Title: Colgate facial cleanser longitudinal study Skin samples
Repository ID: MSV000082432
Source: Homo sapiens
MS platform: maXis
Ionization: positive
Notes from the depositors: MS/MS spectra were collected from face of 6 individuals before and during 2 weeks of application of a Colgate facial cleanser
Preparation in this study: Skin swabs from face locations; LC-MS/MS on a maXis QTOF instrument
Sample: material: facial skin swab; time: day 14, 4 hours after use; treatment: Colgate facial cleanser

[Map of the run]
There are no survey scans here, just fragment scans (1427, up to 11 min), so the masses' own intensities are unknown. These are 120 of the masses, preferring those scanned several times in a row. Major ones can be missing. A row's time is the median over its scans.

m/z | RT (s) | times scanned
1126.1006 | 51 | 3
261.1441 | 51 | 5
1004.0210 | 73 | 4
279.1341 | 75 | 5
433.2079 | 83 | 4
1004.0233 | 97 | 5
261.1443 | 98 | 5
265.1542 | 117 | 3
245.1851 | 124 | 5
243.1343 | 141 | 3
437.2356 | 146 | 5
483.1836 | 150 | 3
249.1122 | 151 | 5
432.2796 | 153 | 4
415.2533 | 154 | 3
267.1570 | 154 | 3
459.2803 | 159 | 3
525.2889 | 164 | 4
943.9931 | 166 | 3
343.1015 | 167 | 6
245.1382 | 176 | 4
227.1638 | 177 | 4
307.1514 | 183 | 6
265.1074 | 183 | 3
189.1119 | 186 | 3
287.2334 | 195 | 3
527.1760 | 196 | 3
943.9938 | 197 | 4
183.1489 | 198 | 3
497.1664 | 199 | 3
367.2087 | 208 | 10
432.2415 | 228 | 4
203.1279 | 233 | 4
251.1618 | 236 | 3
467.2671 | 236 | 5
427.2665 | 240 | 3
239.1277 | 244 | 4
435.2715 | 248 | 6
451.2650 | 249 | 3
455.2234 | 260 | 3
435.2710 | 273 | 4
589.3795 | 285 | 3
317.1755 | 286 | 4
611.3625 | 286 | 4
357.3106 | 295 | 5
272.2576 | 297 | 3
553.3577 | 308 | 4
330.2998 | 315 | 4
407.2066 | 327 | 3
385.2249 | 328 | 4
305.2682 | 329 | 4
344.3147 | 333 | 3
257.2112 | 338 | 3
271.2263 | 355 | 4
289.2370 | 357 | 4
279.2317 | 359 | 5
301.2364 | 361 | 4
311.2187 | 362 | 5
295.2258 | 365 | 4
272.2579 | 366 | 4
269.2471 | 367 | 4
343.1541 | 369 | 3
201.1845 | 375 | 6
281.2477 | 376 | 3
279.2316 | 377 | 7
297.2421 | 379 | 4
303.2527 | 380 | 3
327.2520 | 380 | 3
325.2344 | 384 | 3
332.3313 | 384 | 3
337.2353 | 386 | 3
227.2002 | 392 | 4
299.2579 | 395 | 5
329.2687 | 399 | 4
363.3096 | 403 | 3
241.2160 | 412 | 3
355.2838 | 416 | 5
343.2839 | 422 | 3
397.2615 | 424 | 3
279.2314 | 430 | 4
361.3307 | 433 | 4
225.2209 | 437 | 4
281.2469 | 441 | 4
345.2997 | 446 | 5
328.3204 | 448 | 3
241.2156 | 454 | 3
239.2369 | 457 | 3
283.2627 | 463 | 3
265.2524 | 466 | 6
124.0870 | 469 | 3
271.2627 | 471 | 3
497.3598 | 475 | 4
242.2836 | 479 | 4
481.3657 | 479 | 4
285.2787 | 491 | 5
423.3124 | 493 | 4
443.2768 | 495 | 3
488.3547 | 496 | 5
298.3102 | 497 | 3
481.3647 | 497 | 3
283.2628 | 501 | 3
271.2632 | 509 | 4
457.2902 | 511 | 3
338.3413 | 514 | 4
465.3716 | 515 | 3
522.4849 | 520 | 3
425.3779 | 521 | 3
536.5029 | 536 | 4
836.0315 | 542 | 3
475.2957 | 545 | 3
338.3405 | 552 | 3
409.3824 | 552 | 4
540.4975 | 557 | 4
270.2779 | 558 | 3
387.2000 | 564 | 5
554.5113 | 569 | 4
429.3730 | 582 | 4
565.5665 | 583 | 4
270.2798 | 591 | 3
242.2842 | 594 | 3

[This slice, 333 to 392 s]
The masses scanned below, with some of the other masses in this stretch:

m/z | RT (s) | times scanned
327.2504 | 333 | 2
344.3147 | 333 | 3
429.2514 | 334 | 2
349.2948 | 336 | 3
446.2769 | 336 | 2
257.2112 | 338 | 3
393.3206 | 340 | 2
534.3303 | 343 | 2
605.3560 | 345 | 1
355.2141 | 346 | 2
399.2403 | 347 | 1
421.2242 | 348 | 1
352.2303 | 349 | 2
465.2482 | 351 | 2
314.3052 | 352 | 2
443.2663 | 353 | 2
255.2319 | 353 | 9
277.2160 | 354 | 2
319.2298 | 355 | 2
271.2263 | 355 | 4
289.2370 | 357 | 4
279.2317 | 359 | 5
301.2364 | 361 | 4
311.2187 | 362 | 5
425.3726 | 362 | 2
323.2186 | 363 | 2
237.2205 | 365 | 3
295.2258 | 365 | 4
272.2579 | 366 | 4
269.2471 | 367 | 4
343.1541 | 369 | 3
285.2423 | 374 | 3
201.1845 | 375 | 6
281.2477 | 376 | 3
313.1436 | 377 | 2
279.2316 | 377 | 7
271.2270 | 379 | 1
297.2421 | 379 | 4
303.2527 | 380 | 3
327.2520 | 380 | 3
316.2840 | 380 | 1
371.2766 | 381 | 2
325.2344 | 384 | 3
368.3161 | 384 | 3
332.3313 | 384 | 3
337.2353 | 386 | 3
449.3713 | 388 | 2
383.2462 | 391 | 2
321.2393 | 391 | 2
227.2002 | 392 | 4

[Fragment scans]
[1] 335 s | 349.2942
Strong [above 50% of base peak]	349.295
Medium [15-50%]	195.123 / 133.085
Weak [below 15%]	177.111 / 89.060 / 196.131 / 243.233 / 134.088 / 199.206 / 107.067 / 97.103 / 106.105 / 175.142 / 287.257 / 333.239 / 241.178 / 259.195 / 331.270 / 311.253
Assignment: C19H41O5+; most likely C19H40O5 as [M+H]+. No structure assigned. A better scan would help confirm this.
Structure candidates for C19H40O5 [M+H]+, most likely first:
0.31 2-[2-[2-(2-undecoxyethoxy)ethoxy]ethoxy]ethanol, CCCCCCCCCCCOCCOCCOCCOCCO
0.05 2-[2-[2-[2-(3-methyldecoxy)ethoxy]ethoxy]ethoxy]ethanol, CCCCCCCC(C)CCOCCOCCOCCOCCO
0.05 2-[2-[2-[2-(2-methyldecoxy)ethoxy]ethoxy]ethoxy]ethanol, CCCCCCCCC(C)COCCOCCOCCOCCO
0.03 2-[2-[2-[2-(7-methyldecoxy)ethoxy]ethoxy]ethoxy]ethanol, CCCC(C)CCCCCCOCCOCCOCCOCCO
0.56 not listed
Peaks:
195.123: C8H19O5+ loss of C11H22
199.206: C13H27O+ loss of C6H14O4
287.257: C17H35O3+ loss of C2H6O2
349.295: C19H41O5+ precursor

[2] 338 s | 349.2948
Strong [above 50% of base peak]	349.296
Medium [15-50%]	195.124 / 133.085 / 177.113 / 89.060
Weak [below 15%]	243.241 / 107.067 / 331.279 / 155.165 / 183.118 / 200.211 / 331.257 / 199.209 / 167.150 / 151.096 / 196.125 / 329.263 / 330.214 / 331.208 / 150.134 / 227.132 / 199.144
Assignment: C19H41O5+; most likely C19H40O5 as [M+H]+. No structure assigned. A better scan would help confirm this.
Structure candidates for C19H40O5 [M+H]+, most likely first:
0.27 2-[2-[2-(2-undecoxyethoxy)ethoxy]ethoxy]ethanol, CCCCCCCCCCCOCCOCCOCCOCCO
0.06 2-[2-[2-[2-(3-methyldecoxy)ethoxy]ethoxy]ethoxy]ethanol, CCCCCCCC(C)CCOCCOCCOCCOCCO
0.05 2-[2-[2-[2-(2-methyldecoxy)ethoxy]ethoxy]ethoxy]ethanol, CCCCCCCCC(C)COCCOCCOCCOCCO
0.04 2-[2-[2-[2-(7-methyldecoxy)ethoxy]ethoxy]ethoxy]ethanol, CCCC(C)CCCCCCOCCOCCOCCOCCO
0.03 2-[2-[2-[2-(3-ethylnonoxy)ethoxy]ethoxy]ethoxy]ethanol, CCCCCCC(CC)CCOCCOCCOCCOCCO
0.55 not listed
Peaks:
151.096: C6H15O4+ loss of C13H26O
195.124: C8H19O5+ loss of C11H22
349.296: C19H41O5+ precursor

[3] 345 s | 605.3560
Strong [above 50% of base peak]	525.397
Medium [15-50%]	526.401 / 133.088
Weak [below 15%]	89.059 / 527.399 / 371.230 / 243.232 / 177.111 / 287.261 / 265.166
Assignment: C27H57O12S+; most likely C27H56O12S as [M+H]+. No structure assigned.
Structure candidates for C27H56O12S [M+H]+, most likely first:
0.22 CCCCCCCCCCCOCCOCCOCCOCCOCCOCCOCCOCCOS(=O)(=O)O (in silico)
0.78 not listed
Peaks:
89.059: C4H9O2+
177.111: C8H17O4+
243.232: C15H31O2+
525.397: C27H57O9+ loss of SO3

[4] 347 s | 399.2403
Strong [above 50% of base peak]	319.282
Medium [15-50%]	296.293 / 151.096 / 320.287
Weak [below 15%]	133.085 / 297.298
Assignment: C18H39O7S+; most likely C18H38O7S as [M+H]+. No structure assigned.
Structure candidates for C18H38O7S [M+H]+, most likely first:
0.50 2-[2-(2-dodecoxyethoxy)ethoxy]ethyl hydrogen sulfate, CCCCCCCCCCCCOCCOCCOCCOS(=O)(=O)O
0.50 not listed
Peaks:
133.085: C6H13O3+
151.096: C6H15O4+
319.282: C18H39O4+ loss of SO3

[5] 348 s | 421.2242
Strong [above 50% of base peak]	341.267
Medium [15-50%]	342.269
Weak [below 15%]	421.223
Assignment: Appears at about the same time as scan 4, and together they fit one molecule, C18H38O7S, as [M+H]+ there and [M+Na]+ here. [M+Na]+ of C18H38O7S; probably 2-[2-(2-dodecoxyethoxy)ethoxy]ethyl hydrogen sulfate, CCCCCCCCCCCCOCCOCCOCCOS(=O)(=O)O or a near isomer.
Peaks:
341.267: C18H38NaO4+ loss of SO3
421.223: C18H38NaO7S+ precursor

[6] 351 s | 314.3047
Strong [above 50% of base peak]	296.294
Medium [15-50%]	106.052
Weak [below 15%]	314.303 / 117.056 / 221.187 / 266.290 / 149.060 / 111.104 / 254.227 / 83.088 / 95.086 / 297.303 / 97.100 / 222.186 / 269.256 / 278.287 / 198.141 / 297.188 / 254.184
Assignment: C19H40NO2+; most likely C19H39NO2 as [M+H]+. No structure assigned.
Peaks:
95.086: C7H11+
97.100: C7H13+
296.294: C19H38NO+ loss of H2O
314.303: C19H40NO2+ precursor

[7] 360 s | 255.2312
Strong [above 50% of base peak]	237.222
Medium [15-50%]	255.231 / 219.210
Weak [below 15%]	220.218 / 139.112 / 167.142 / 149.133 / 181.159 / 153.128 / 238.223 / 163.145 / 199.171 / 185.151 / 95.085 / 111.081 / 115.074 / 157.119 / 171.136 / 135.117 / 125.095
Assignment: The ion is C16H31O2+.
Peaks:
95.085: C7H11+ loss of C9H20O2
111.081: C7H11O+ loss of C9H20O
115.074: C6H11O2+ loss of C10H20
125.095: C8H13O+ loss of C8H18O
135.117: C10H15+
139.112: C9H15O+ loss of C7H16O
153.128: C10H17O+ loss of C6H14O
167.142: C11H19O+ loss of C5H12O
181.159: C12H21O+ loss of C4H10O
219.210: C16H27+ loss of 2 H2O
237.222: C16H29O+ loss of H2O
255.231: C16H31O2+ precursor

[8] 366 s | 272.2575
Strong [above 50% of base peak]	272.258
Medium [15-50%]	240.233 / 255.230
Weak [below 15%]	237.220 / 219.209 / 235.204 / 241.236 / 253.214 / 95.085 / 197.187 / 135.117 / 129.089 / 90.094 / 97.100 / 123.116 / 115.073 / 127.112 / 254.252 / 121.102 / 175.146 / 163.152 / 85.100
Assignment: The ion is C16H34NO2+.
Peaks:
85.100: C6H13+ loss of C10H21NO2
95.085: C7H11+
97.100: C7H13+ loss of C9H21NO2
121.102: C9H13+
123.116: C9H15+
127.112: C8H15O+ loss of C8H19NO
135.117: C10H15+
219.209: C16H27+ loss of 2 H2O + NH3
237.220: C16H29O+ loss of H2O + NH3
240.233: C15H30NO+ loss of CH4O
255.230: C16H31O2+ loss of NH3
272.258: C16H34NO2+ precursor

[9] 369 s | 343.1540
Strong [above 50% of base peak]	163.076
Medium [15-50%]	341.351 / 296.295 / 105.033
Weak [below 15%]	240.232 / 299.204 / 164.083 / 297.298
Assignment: Di(propylene glycol) dibenzoate, CC(COCC(C)OC(=O)c1ccccc1)OC(=O)c1ccccc1 or a close isomer (C20H22O5, [M+H]+).
Structure candidates for C20H22O5 [M+H]+, most likely first:
0.43 Di(propylene glycol) dibenzoate, CC(COCC(C)OC(=O)c1ccccc1)OC(=O)c1ccccc1
0.17 2-(2-benzoyloxypropoxy)propyl benzoate, CC(COC(=O)c1ccccc1)OCC(C)OC(=O)c1ccccc1
0.10 2-(1-benzoyloxypropan-2-yloxy)propyl benzoate, CC(COC(=O)c1ccccc1)OC(C)COC(=O)c1ccccc1
0.07 3-(3-benzoyloxypropoxy)propyl benzoate, O=C(OCCCOCCCOC(=O)c1ccccc1)c1ccccc1
0.23 not listed
Peaks:
105.033: C7H5O+
163.076: C10H11O2+ loss of C10H12O3

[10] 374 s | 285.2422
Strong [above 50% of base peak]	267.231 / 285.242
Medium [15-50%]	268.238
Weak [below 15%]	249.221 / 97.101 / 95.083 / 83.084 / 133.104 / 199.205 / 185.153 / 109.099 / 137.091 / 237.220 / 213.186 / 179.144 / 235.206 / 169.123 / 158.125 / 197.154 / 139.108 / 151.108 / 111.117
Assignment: The ion is C17H33O3+.
Peaks:
83.084: C6H11+
97.101: C7H13+ loss of C10H20O3
111.117: C8H15+ loss of C9H18O3
169.123: C10H17O2+ loss of C7H16O
185.153: C11H21O2+ loss of C6H12O
197.154: C12H21O2+ loss of C5H12O
199.205: C13H27O+ loss of C4H6O2
213.186: C13H25O2+ loss of C4H8O
235.206: C16H27O+
237.220: C16H29O+ loss of CH4O2
249.221: C17H29O+ loss of 2 H2O
267.231: C17H31O2+ loss of H2O
285.242: C17H33O3+ precursor

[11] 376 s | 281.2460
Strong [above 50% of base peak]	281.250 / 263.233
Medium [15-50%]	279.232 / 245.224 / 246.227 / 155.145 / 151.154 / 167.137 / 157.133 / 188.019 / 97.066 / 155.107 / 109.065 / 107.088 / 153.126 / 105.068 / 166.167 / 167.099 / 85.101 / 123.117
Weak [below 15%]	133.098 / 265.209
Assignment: Neutral losses: 2 H2O to 245.224. Low-mass fragments fit 123.117 C9H15+, 85.101 C6H13+.

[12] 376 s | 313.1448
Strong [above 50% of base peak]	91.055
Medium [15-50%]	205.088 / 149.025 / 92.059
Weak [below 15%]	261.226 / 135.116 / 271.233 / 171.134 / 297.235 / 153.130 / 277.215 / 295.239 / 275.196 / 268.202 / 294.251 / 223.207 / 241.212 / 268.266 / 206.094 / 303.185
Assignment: [M+H]+ of C19H20O4; probably Benzyl butyl phthalate, CCCCOC(=O)c1ccccc1C(=O)OCc1ccccc1 or a near isomer. Likely class: Benzene and substituted derivatives.
Structure candidates for C19H20O4 [M+H]+, most likely first:
0.43 Benzyl butyl phthalate, CCCCOC(=O)c1ccccc1C(=O)OCc1ccccc1
0.57 not listed
Peaks:
91.055: C7H7+
135.116: C10H15+ loss of C9H6O4

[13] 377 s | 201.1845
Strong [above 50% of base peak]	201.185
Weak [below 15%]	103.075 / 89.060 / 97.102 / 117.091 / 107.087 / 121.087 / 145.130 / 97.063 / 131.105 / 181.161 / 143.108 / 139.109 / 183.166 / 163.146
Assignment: C12H25O2+; most likely C12H24O2 as [M+H]+. No structure assigned. Likely class: Fatty Acyls. A better scan would help confirm this.
Peaks:
97.063: C6H9O+
103.075: C5H11O2+ loss of C7H14
117.091: C6H13O2+ loss of C6H12
131.105: C7H15O2+ loss of C5H10
201.185: C12H25O2+ precursor

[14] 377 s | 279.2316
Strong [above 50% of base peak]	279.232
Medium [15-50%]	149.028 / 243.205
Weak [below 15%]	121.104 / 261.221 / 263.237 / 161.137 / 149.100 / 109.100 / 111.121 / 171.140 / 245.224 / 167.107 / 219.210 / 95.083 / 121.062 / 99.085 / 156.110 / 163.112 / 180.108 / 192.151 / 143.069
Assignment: The ion is C18H31O2+.

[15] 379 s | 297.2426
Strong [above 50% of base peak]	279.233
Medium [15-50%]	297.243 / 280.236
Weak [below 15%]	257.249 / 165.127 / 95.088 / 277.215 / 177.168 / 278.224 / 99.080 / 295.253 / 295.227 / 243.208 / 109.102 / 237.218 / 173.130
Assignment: C18H33O3+; most likely C18H32O3 as [M+H]+. No structure assigned.
Peaks:
99.080: C6H11O+ loss of C12H22O2
109.102: C8H13+ loss of C10H20O3
165.127: C11H17O+ loss of C7H16O2
279.233: C18H31O2+ loss of H2O
297.243: C18H33O3+ precursor

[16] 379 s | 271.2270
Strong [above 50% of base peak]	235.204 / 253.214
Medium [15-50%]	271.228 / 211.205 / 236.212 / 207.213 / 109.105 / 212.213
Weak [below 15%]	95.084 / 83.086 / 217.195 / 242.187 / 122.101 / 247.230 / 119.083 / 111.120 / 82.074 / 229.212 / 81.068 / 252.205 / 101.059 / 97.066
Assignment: C16H31O3+; most likely C16H30O3 as [M+H]+. No structure assigned. A better scan would help confirm this.
Peaks:
81.068: C6H9+ loss of C10H22O3
83.086: C6H11+ loss of C10H20O3
97.066: C6H9O+ loss of C10H22O2
101.059: C5H9O2+ loss of C11H22O
211.205: C14H27O+ loss of C2H4O2
217.195: C16H25+ loss of 3 H2O
235.204: C16H27O+ loss of 2 H2O
253.214: C16H29O2+ loss of H2O
271.228: C16H31O3+ precursor

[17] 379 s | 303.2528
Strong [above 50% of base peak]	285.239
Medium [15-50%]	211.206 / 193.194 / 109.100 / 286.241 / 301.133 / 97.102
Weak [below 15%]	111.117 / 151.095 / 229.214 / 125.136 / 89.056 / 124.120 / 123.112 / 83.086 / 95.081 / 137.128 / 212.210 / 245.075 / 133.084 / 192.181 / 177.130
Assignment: The ion is C17H35O4+.

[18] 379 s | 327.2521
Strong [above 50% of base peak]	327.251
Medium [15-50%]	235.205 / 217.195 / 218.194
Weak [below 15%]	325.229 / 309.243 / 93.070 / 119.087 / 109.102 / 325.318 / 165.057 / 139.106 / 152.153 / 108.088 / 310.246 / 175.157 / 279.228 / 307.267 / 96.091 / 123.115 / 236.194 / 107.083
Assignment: Tentatively the lipid MG 16:2 (C19H34O4, [M+H]+).

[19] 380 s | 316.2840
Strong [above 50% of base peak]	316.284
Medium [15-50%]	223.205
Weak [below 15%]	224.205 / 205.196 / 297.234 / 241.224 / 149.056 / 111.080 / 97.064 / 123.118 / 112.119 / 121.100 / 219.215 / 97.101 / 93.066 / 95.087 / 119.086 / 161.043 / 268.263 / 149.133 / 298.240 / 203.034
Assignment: The ion is C18H38NO3+.
Peaks:
97.064: C6H9O+
97.101: C7H13+
111.080: C7H11O+
119.086: C9H11+
121.100: C9H13+
123.118: C9H15+
149.133: C11H17+
205.196: C15H25+
223.205: C15H27O+
268.263: C17H34NO+ loss of CH4O2
316.284: C18H38NO3+ precursor

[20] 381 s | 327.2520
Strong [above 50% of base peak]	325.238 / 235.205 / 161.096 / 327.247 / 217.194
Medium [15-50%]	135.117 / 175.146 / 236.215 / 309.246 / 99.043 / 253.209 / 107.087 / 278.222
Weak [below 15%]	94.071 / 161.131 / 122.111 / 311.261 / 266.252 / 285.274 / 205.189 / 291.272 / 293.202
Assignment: Formula candidates: C19H35O4+, score 0.71. Top candidate: [M+H]+ of C19H34O4. Assuming C19H35O4+: peaks explained: 235.205 C16H27O+, 217.194 C16H25+, 161.096 C11H13O+, 135.117 C10H15+, 99.043 C5H7O2+.

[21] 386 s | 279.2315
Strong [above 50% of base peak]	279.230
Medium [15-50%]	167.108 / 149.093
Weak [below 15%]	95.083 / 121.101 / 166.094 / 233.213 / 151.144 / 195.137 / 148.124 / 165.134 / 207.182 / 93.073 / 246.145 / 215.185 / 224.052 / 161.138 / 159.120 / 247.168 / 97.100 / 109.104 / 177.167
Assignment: The ion is C18H31O2+.

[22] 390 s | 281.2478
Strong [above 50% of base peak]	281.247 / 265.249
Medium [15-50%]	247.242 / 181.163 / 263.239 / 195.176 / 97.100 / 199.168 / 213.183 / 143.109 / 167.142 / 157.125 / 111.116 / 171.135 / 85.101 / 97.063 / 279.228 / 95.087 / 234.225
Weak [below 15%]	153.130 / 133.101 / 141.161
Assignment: Best ion formula, uncertain: C18H33O2+.

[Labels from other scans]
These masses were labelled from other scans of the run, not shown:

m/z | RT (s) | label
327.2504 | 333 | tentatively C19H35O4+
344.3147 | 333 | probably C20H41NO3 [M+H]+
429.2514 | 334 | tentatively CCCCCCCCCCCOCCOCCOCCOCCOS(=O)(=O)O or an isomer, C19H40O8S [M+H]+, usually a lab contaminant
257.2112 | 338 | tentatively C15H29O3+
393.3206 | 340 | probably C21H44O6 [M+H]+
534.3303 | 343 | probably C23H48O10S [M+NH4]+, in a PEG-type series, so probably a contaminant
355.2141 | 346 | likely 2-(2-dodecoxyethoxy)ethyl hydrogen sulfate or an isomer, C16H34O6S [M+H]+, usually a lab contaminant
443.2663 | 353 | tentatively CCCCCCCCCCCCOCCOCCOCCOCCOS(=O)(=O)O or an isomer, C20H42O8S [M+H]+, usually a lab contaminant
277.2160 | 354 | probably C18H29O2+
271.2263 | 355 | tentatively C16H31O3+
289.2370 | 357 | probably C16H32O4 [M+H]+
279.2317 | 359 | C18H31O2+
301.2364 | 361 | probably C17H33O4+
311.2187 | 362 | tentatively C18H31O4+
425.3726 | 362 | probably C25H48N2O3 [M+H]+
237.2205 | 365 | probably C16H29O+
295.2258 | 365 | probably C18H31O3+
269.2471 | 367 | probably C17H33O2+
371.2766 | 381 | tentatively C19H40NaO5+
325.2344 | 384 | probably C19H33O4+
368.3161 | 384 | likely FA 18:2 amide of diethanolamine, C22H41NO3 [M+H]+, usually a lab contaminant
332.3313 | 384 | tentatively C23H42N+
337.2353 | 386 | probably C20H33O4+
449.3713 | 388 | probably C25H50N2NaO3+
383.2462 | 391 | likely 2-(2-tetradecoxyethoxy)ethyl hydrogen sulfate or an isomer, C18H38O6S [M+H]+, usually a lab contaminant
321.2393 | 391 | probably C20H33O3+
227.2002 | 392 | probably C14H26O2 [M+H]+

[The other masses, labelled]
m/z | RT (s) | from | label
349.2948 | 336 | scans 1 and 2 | probably C19H40O5 [M+H]+
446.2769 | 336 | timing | probably [M+NH4]+ of the molecule that gives 429.2514 (tentatively CCCCCCCCCCCOCCOCCOCCOCCOS(=O)(=O)O or an isomer), usually a lab contaminant
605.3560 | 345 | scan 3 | probably C27H56O12S [M+H]+
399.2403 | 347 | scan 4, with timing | probably [M+H]+ of the molecule that gives 421.2242 (C18H38O7S), usually a lab contaminant
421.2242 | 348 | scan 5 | likely 2-[2-(2-dodecoxyethoxy)ethoxy]ethyl hydrogen sulfate or an isomer, C18H38O7S [M+Na]+, usually a lab contaminant
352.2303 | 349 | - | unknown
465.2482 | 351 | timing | probably [M+Na]+ of the molecule that gives 443.2663 (tentatively CCCCCCCCCCCCOCCOCCOCCOCCOS(=O)(=O)O or an isomer), usually a lab contaminant
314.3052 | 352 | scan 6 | probably C19H39NO2 [M+H]+
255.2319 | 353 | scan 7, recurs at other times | C16H31O2+ (perhaps background, or a peak's tail)
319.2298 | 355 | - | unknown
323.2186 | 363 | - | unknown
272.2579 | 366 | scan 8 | C16H34NO2+
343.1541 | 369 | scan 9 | Di(propylene glycol) dibenzoate or an isomer, C20H22O5 [M+H]+, usually a lab contaminant
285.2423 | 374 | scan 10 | C17H33O3+
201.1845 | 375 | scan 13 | probably C12H24O2 [M+H]+
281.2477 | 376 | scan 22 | tentatively C18H33O2+
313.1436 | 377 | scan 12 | likely Benzyl butyl phthalate or an isomer, C19H20O4 [M+H]+, usually a lab contaminant
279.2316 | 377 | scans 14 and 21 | probably C18H31O2+
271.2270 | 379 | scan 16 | probably C16H30O3 [M+H]+
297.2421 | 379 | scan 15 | probably C18H32O3 [M+H]+
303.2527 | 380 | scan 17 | probably C17H35O4+
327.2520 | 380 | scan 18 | tentatively MG 16:2, C19H34O4 [M+H]+
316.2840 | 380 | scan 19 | C18H38NO3+

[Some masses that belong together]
- At 334 s, 2 masses probably come from one molecule, tentatively CCCCCCCCCCCOCCOCCOCCOCCOS(=O)(=O)O or an isomer (C19H40O8S), usually a lab contaminant: 429.2514 [M+H]+ and 446.2769 [M+NH4]+.
- At 348 s, 2 masses probably come from one molecule, likely 2-[2-(2-dodecoxyethoxy)ethoxy]ethyl hydrogen sulfate or an isomer (C18H38O7S), usually a lab contaminant: 421.2242 [M+Na]+ and 399.2403 [M+H]+.
- At 353 s, 2 masses probably come from one molecule, tentatively CCCCCCCCCCCCOCCOCCOCCOCCOS(=O)(=O)O or an isomer (C20H42O8S), usually a lab contaminant: 443.2663 [M+H]+ and 465.2482 [M+Na]+.